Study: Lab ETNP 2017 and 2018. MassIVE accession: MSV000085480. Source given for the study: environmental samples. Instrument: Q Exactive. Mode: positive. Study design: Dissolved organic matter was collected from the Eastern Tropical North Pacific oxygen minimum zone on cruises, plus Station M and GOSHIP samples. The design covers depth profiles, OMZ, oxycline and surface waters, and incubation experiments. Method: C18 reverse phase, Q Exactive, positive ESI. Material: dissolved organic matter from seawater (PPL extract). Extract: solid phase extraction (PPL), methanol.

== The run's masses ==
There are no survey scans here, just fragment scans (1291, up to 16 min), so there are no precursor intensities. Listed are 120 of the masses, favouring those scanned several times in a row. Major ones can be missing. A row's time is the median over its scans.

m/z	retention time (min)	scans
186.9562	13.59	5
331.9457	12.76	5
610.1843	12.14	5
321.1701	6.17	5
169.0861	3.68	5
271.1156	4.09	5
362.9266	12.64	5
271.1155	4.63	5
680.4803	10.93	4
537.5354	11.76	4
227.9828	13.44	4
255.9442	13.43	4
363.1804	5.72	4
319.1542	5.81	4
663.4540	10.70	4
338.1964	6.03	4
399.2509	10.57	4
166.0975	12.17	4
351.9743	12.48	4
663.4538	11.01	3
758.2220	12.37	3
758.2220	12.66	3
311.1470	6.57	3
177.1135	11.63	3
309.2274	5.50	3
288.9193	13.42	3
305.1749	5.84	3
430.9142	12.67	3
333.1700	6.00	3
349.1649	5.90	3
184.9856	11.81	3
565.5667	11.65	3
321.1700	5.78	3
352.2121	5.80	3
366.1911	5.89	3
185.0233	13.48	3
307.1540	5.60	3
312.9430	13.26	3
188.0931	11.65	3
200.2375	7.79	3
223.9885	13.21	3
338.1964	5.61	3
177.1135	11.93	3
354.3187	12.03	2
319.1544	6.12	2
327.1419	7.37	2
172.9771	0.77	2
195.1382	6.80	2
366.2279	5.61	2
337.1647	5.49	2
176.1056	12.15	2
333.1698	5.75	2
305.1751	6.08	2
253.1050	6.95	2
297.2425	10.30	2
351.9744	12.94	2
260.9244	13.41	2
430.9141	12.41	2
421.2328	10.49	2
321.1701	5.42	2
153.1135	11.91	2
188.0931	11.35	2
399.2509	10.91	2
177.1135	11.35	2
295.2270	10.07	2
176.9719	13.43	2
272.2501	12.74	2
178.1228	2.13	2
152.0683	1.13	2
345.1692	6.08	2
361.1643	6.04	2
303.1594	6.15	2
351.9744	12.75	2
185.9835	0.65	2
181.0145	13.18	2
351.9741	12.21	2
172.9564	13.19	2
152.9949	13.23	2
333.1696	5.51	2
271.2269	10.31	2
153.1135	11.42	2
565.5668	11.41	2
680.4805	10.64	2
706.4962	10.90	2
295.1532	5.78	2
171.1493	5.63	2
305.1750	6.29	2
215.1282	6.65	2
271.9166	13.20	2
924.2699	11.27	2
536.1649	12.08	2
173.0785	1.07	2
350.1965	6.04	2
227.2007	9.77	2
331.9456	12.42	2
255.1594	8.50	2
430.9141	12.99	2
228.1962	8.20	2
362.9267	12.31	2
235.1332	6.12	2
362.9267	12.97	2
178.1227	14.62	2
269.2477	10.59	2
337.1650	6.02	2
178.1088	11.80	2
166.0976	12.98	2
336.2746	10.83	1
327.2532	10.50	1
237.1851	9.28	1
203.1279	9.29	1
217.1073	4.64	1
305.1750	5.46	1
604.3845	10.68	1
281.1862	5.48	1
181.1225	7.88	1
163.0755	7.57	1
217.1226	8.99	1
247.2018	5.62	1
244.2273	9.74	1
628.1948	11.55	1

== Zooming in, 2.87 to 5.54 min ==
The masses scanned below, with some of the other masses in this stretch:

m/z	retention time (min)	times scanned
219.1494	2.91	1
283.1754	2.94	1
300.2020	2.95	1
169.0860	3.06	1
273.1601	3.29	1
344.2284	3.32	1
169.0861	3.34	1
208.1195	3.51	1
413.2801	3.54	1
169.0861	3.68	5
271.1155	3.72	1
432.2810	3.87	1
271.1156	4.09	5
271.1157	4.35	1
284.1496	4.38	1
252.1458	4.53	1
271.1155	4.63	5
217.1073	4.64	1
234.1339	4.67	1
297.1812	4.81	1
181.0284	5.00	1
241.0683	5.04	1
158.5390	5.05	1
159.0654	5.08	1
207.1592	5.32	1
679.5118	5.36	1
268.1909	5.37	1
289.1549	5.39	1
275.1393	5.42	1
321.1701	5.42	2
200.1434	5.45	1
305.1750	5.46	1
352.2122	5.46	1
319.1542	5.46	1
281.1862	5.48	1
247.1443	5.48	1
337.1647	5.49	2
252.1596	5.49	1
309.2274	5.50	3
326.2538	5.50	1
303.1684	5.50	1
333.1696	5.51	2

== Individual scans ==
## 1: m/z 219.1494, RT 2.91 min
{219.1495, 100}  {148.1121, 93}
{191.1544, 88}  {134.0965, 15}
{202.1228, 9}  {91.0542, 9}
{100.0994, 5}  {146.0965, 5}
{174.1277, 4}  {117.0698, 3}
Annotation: Likely formula C13H18N2O ([M+H]+, ion C13H19N2O+). Confidence 0.90.
Peak formulas, by exact mass: 91.0542 = C7H7+; 134.0965 = C9H12N+ (loss of C4H7NO); 146.0965 = C10H12N+ (loss of C3H7NO); 148.1121 = C10H14N+ (loss of C3H5NO); 191.1544 = C12H19N2+ (loss of CO); 202.1228 = C13H16NO+ (loss of NH3); 219.1495 = C13H19N2O+ (precursor)

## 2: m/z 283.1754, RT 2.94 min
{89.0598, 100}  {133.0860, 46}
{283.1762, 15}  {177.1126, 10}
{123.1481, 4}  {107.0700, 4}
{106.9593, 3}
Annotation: The ion is C12H27O7+. Confidence 1.00. Likely class: Organooxygen compounds.
Peak formulas, by exact mass: 89.0598 = C4H9O2+; 133.0860 = C6H13O3+; 177.1126 = C8H17O4+; 283.1762 = C12H27O7+ (precursor)

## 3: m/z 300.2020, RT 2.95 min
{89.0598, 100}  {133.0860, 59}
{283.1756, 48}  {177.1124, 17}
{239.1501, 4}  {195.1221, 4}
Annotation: [M+NH4]+ of C12H26O7: Hexaethylene glycol, OCCOCCOCCOCCOCCOCCO. Confidence 0.95. Likely class: Organooxygen compounds.
Peak formulas, by exact mass: 89.0598 = C4H9O2+; 133.0860 = C6H13O3+; 283.1756 = C12H27O7+ (loss of NH3)
Chance of each structure for C12H26O7 [M+NH4]+: Hexaethylene glycol, OCCOCCOCCOCCOCCOCCO: 95%; none of these: 5%

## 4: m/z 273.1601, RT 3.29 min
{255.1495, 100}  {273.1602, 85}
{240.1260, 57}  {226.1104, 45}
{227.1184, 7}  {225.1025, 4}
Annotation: Likely formula C16H20N2O2 ([M+H]+, ion C16H21N2O2+). Confidence 0.96.
Peak formulas, by exact mass: 225.1025 = C14H13N2O+; 226.1104 = C14H14N2O+•; 227.1184 = C14H15N2O+ (loss of C2H6O); 240.1260 = C15H16N2O+•; 255.1495 = C16H19N2O+ (loss of H2O); 273.1602 = C16H21N2O2+ (precursor)

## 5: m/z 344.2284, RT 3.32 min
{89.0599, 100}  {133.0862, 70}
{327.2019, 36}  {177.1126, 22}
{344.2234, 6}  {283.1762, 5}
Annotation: [M+NH4]+ of C14H30O8: heptaethylene glycol, OCCOCCOCCOCCOCCOCCOCCO. Confidence 0.96. Likely class: Organooxygen compounds.
Peak formulas, by exact mass: 89.0599 = C4H9O2+; 133.0862 = C6H13O3+; 177.1126 = C8H17O4+; 283.1762 = C12H27O7+ (loss of C2H7NO); 327.2019 = C14H31O8+ (loss of NH3)
Chance of each structure for C14H30O8 [M+NH4]+: heptaethylene glycol, OCCOCCOCCOCCOCCOCCOCCO: 96%; none of these: 4%

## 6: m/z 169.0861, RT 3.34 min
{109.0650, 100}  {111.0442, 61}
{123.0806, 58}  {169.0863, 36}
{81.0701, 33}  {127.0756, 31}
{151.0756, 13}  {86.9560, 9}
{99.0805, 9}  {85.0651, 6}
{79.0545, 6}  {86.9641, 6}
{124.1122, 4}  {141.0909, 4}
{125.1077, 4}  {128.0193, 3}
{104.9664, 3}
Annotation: Likely formula C9H12O3 ([M+H]+, ion C9H13O3+). Confidence 0.80.
Peak formulas, by exact mass: 79.0545 = C6H7+ (loss of C3H6O3); 81.0701 = C6H9+ (loss of C3H4O3); 85.0651 = C5H9O+ (loss of C4H4O2); 99.0805 = C6H11O+ (loss of C3H2O2); 109.0650 = C7H9O+ (loss of C2H4O2); 111.0442 = C6H7O2+ (loss of C3H6O); 123.0806 = C8H11O+ (loss of CH2O2); 127.0756 = C7H11O2+ (loss of C2H2O); 151.0756 = C9H11O2+ (loss of H2O); 169.0863 = C9H13O3+ (precursor)
Chance of each structure for C9H12O3 [M+H]+: 3-methyl-2-(3-oxobutyl)-2H-furan-5-one, CC(=O)CCC1OC(=O)C=C1C: 13%; 3,5-dimethyl-5-(2-oxopropyl)furan-2-one, CC(=O)CC1(C)C=C(C)C(=O)O1: 5%; CC(=O)CCC1=C(C)COC1=O (in silico): 4%; none of these: 78%

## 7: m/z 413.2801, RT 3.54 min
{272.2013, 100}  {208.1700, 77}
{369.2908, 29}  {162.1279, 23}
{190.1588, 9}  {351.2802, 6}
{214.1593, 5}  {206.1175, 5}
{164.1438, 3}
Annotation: Likely formula C25H36N2O3 ([M+H]+, ion C25H37N2O3+). Confidence 0.78.
Peak formulas, by exact mass: 162.1279 = C11H16N+; 190.1588 = C13H20N+; 206.1175 = C12H16NO2+; 208.1700 = C13H22NO+; 214.1593 = C15H20N+; 272.2013 = C18H26NO+; 351.2802 = C24H35N2+ (loss of CH2O3); 369.2908 = C24H37N2O+ (loss of CO2)

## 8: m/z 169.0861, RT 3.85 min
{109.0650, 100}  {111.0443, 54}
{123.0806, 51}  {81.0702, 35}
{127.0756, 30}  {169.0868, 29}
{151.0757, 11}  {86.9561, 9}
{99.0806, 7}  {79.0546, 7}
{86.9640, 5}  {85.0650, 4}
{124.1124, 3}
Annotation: The ion is C9H13O3+. Confidence 1.00.
Peak formulas, by exact mass: 79.0546 = C6H7+ (loss of C3H6O3); 81.0702 = C6H9+ (loss of C3H4O3); 85.0650 = C5H9O+ (loss of C4H4O2); 99.0806 = C6H11O+ (loss of C3H2O2); 109.0650 = C7H9O+ (loss of C2H4O2); 111.0443 = C6H7O2+ (loss of C3H6O); 123.0806 = C8H11O+ (loss of CH2O2); 127.0756 = C7H11O2+ (loss of C2H2O); 151.0757 = C9H11O2+ (loss of H2O); 169.0868 = C9H13O3+ (precursor)
Chance of each structure for C9H12O3 [M+H]+: 3-methyl-2-(3-oxobutyl)-2H-furan-5-one, CC(=O)CCC1OC(=O)C=C1C: 18%; Epoxyoxophorone, CC1(C)CC(=O)C2OC2(C)C1=O: 4%; 2-(3-oxobutyl)cyclopentane-1,3-dione, CC(=O)CCC1C(=O)CCC1=O: 3%; CC(=O)CCC1=C(C)COC1=O (in silico): 3%; none of these: 72%

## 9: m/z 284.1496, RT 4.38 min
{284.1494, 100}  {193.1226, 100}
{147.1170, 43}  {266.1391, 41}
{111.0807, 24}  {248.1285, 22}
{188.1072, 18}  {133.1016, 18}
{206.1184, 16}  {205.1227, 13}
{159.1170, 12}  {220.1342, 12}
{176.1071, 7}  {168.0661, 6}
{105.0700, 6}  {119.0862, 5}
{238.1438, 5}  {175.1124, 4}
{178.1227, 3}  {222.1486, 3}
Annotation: The ion is C14H22NO5+. Confidence 0.99.
Peak formulas, by exact mass: 105.0700 = C8H9+; 111.0807 = C7H11O+; 119.0862 = C9H11+; 133.1016 = C10H13+; 147.1170 = C11H15+; 159.1170 = C12H15+; 168.0661 = C8H10NO3+; 175.1124 = C12H15O+; 176.1071 = C11H14NO+; 188.1072 = C12H14NO+; 193.1226 = C12H17O2+ (loss of C2H5NO3); 205.1227 = C13H17O2+ (loss of CH5NO3); 206.1184 = C12H16NO2+ (loss of C2H6O3); 220.1342 = C13H18NO2+ (loss of CH2O2 + H2O); 238.1438 = C13H20NO3+ (loss of CH2O2); 248.1285 = C14H18NO3+ (loss of 2 H2O); 266.1391 = C14H20NO4+ (loss of H2O); 284.1494 = C14H22NO5+ (precursor)

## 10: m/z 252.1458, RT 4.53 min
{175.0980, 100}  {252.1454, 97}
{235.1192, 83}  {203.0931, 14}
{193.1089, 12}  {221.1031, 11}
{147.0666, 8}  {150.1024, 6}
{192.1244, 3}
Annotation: Likely formula C11H17N5O2 ([M+H]+, ion C11H18N5O2+). Confidence 0.87.
Peak formulas, by exact mass: 147.0666 = C7H7N4+; 150.1024 = C8H12N3+; 175.0980 = C9H11N4+ (loss of C2H7NO2); 193.1089 = C9H13N4O+ (loss of C2H5NO); 203.0931 = C10H11N4O+; 221.1031 = C10H13N4O2+ (loss of CH5N); 235.1192 = C11H15N4O2+ (loss of NH3); 252.1454 = C11H18N5O2+ (precursor)

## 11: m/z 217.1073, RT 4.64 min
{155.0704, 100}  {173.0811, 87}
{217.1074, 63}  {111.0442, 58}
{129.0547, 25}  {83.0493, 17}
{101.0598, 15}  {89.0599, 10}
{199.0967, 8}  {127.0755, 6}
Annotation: The ion is C10H17O5+. Confidence 0.99.
Peak formulas, by exact mass: 83.0493 = C5H7O+; 89.0599 = C4H9O2+; 101.0598 = C5H9O2+; 111.0442 = C6H7O2+; 127.0755 = C7H11O2+ (loss of C3H6O3); 129.0547 = C6H9O3+ (loss of C4H8O2); 155.0704 = C8H11O3+ (loss of C2H6O2); 173.0811 = C8H13O4+ (loss of C2H4O); 199.0967 = C10H15O4+ (loss of H2O); 217.1074 = C10H17O5+ (precursor)

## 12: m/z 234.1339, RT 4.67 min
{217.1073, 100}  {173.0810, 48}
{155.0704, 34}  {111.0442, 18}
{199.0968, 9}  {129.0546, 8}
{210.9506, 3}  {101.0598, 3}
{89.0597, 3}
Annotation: The ion is C10H20NO5+. Confidence 1.00.
Peak formulas, by exact mass: 111.0442 = C6H7O2+; 129.0546 = C6H9O3+; 155.0704 = C8H11O3+; 173.0810 = C8H13O4+ (loss of C2H7NO); 199.0968 = C10H15O4+ (loss of H2O + NH3); 217.1073 = C10H17O5+ (loss of NH3)

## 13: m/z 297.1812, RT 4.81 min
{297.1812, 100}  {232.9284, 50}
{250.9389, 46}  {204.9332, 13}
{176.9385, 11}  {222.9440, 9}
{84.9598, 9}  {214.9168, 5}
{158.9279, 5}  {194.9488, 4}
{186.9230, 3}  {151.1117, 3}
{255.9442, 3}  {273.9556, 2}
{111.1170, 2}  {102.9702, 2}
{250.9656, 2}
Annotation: Reads as inorganic or metal-containing ion. Confidence 0.80.

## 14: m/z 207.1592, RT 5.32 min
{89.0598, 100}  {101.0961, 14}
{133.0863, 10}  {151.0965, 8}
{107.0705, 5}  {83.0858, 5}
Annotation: [M+H]+ of C10H22O4: Triethylene glycol monobutyl ether, CCCCOCCOCCOCCO. Confidence 0.98. Likely class: Organooxygen compounds.
Peak formulas, by exact mass: 83.0858 = C6H11+; 89.0598 = C4H9O2+; 101.0961 = C6H13O+; 107.0705 = C4H11O3+; 133.0863 = C6H13O3+ (loss of C4H10O); 151.0965 = C6H15O4+ (loss of C4H8)
Chance of each structure for C10H22O4 [M+H]+: Triethylene glycol monobutyl ether, CCCCOCCOCCOCCO: 98%; none of these: 2%

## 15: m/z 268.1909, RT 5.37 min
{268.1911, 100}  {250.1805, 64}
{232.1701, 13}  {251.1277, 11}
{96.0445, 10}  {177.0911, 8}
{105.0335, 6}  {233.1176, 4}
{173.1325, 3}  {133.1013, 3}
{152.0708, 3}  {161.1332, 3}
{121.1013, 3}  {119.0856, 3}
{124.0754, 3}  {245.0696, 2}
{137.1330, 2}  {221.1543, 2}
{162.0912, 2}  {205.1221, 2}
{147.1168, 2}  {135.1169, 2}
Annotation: Likely formula C15H25NO3 ([M+H]+, ion C15H26NO3+). Confidence 0.84.
Peak formulas, by exact mass: 96.0445 = C5H6NO+; 105.0335 = C7H5O+; 119.0856 = C9H11+; 121.1013 = C9H13+; 124.0754 = C7H10NO+; 133.1013 = C10H13+; 152.0708 = C8H10NO2+; 161.1332 = C12H17+; 173.1325 = C13H17+; 232.1701 = C15H22NO+ (loss of 2 H2O); 250.1805 = C15H24NO2+ (loss of H2O); 268.1911 = C15H26NO3+ (precursor)

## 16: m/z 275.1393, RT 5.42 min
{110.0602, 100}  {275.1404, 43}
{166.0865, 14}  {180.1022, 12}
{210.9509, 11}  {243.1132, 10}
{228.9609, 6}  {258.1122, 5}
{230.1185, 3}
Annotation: The ion is C15H19N2O3+. Confidence 0.99.
Peak formulas, by exact mass: 110.0602 = C6H8NO+; 166.0865 = C9H12NO2+; 180.1022 = C10H14NO2+ (loss of C5H5NO); 243.1132 = C14H15N2O2+ (loss of CH4O); 258.1122 = C15H16NO3+ (loss of NH3); 275.1404 = C15H19N2O3+ (precursor)

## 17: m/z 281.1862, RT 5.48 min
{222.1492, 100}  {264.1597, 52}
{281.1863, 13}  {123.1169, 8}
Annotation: The ion is C15H25N2O3+. Confidence 0.99.
Peak formulas, by exact mass: 123.1169 = C9H15+; 222.1492 = C13H20NO2+ (loss of C2H5NO); 264.1597 = C15H22NO3+ (loss of NH3); 281.1863 = C15H25N2O3+ (precursor)

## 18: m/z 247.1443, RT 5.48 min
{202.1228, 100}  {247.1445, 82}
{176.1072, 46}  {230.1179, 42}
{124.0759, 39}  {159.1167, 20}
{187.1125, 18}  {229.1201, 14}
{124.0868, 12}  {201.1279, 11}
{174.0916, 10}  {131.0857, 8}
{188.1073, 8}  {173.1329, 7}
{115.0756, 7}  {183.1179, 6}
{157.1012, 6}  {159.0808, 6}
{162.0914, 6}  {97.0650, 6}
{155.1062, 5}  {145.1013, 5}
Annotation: The ion is C14H19N2O2+. Confidence 0.99.
Peak formulas, by exact mass: 97.0650 = C6H9O+; 115.0756 = C6H11O2+; 124.0759 = C7H10NO+; 131.0857 = C10H11+; 145.1013 = C11H13+; 155.1062 = C9H15O2+ (loss of C5H4N2); 157.1012 = C12H13+ (loss of C2H6N2O2); 159.0808 = C11H11O+ (loss of C3H8N2O); 159.1167 = C12H15+ (loss of C2H4N2O2); 162.0914 = C10H12NO+ (loss of C4H7NO); 173.1329 = C13H17+ (loss of CH2N2O2); 174.0916 = C11H12NO+ (loss of C3H7NO); 176.1072 = C11H14NO+ (loss of C3H5NO); 187.1125 = C13H15O+ (loss of CH4N2O); 188.1073 = C12H14NO+ (loss of C2H5NO); 202.1228 = C13H16NO+ (loss of CH3NO); 230.1179 = C14H16NO2+ (loss of NH3); 247.1445 = C14H19N2O2+ (precursor)

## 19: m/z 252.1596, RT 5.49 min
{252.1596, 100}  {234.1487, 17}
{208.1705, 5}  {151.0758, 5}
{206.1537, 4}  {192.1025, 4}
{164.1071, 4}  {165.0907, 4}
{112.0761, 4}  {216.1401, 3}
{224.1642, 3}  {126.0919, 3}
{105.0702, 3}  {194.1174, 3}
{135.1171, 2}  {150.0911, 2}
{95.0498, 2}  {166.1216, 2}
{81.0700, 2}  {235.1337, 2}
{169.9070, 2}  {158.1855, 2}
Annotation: The ion is C14H22NO3+. Confidence 0.99.
Peak formulas, by exact mass: 81.0700 = C6H9+; 95.0498 = C6H7O+; 105.0702 = C8H9+; 112.0761 = C6H10NO+; 126.0919 = C7H12NO+; 135.1171 = C10H15+; 150.0911 = C9H12NO+; 151.0758 = C9H11O2+; 164.1071 = C10H14NO+ (loss of C4H8O2); 165.0907 = C10H13O2+ (loss of C4H9NO); 192.1025 = C11H14NO2+ (loss of C3H8O); 194.1174 = C11H16NO2+ (loss of C3H6O); 206.1537 = C13H20NO+ (loss of CH2O2); 208.1705 = C13H22NO+ (loss of CO2); 224.1642 = C13H22NO2+ (loss of CO); 234.1487 = C14H20NO2+ (loss of H2O); 235.1337 = C14H19O3+ (loss of NH3); 252.1596 = C14H22NO3+ (precursor)

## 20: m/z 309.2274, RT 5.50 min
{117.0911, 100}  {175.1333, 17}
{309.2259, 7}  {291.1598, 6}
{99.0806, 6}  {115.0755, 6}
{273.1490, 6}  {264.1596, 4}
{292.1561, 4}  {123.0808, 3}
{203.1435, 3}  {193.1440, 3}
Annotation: Likely formula C15H32O6 ([M+H]+, ion C15H33O6+). Confidence 0.94. Likely class: Organooxygen compounds.
Peak formulas, by exact mass: 99.0806 = C6H11O+; 115.0755 = C6H11O2+; 117.0911 = C6H13O2+; 175.1333 = C9H19O3+; 309.2259 = C15H33O6+ (precursor)
Chance of each structure for C15H32O6 [M+H]+: PPG (5), CC(O)COC(C)COC(C)COC(C)COC(C)CO: 19%; OCCCOCCCOCCCOCCCOCCCO: 10%; CC(O)COCC(C)OC(C)COCC(C)OC(C)CO: 8%; CC(O)COC(C)COCC(C)OCC(C)OCC(C)O: 5%; CC(O)COCC(C)OCC(C)OCC(C)OCC(C)O (in silico): 3%; none of these: 55%

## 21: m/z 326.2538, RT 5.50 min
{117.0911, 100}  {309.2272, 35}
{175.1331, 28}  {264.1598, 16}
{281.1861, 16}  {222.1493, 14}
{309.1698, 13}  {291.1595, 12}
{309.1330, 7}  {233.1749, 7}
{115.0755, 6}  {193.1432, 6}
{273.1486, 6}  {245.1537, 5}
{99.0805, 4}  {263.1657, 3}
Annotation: Elutes with scan 20, and together they fit one molecule, C15H32O6, as [M+H]+ there and [M+NH4]+ here. The ion is then C15H36NO6+.
Peak formulas, by exact mass: 115.0755 = C6H11O2+; 117.0911 = C6H13O2+; 175.1331 = C9H19O3+; 193.1432 = C9H21O4+; 233.1749 = C12H25O4+; 309.2272 = C15H33O6+ (loss of NH3)

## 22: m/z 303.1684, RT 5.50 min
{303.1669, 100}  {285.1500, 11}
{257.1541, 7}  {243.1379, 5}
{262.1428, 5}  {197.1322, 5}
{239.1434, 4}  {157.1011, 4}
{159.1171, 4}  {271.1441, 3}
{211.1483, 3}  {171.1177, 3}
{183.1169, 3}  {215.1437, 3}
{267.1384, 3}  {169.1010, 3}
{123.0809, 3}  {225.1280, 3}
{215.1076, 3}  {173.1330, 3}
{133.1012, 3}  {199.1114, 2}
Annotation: Small ions: 173.1330 C13H17+, 169.1010 C13H13+, 159.1171 C12H15+, 157.1011 C12H13+, 133.1012 C10H13+, 123.0809 C8H11O+.

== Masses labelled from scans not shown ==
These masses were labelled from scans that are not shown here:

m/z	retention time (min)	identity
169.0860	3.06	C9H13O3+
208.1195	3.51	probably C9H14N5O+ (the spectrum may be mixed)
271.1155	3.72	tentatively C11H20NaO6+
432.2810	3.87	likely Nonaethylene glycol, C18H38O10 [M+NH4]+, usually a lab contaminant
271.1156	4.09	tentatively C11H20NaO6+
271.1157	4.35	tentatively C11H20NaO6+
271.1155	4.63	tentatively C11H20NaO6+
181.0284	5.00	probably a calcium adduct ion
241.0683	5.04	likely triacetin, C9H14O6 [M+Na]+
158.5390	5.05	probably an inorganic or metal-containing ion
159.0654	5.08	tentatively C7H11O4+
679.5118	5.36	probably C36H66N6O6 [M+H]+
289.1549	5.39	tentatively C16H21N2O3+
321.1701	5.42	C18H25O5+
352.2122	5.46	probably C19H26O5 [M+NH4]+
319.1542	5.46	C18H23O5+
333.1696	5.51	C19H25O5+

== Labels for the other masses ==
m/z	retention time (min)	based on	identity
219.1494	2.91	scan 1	probably C13H18N2O [M+H]+
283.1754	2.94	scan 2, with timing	probably [M+H]+ of the molecule that gives 300.2020 (Hexaethylene glycol), usually a lab contaminant
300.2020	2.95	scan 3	Hexaethylene glycol, C12H26O7 [M+NH4]+, usually a lab contaminant
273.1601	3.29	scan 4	probably C16H20N2O2 [M+H]+
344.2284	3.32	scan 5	heptaethylene glycol, C14H30O8 [M+NH4]+, usually a lab contaminant
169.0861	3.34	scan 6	probably C9H12O3 [M+H]+
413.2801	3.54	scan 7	probably C25H36N2O3 [M+H]+
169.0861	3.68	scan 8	C9H13O3+
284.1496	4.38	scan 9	C14H22NO5+
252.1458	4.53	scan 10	probably C11H17N5O2 [M+H]+
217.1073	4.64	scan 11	C10H17O5+
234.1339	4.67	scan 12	C10H20NO5+
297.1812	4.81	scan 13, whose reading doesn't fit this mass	not assigned
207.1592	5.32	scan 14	Triethylene glycol monobutyl ether, C10H22O4 [M+H]+, usually a lab contaminant
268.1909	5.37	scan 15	probably C15H25NO3 [M+H]+
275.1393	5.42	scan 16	C15H19N2O3+
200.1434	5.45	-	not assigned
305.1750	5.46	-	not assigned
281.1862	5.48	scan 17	C15H25N2O3+
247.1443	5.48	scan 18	C14H19N2O2+
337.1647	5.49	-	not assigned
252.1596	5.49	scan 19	C14H22NO3+
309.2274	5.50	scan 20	probably C15H32O6 [M+H]+
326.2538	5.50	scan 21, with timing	probably [M+NH4]+ of the molecule that gives 309.2274 (C15H32O6)
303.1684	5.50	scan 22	not assigned

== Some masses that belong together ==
- At 2.95 min, 2 masses probably come from one molecule, Hexaethylene glycol (C12H26O7), usually a lab contaminant: 300.2020 [M+NH4]+ and 283.1754 [M+H]+.
- At 5.50 min, 2 masses probably come from one molecule, C15H32O6: 309.2274 [M+H]+ and 326.2538 [M+NH4]+.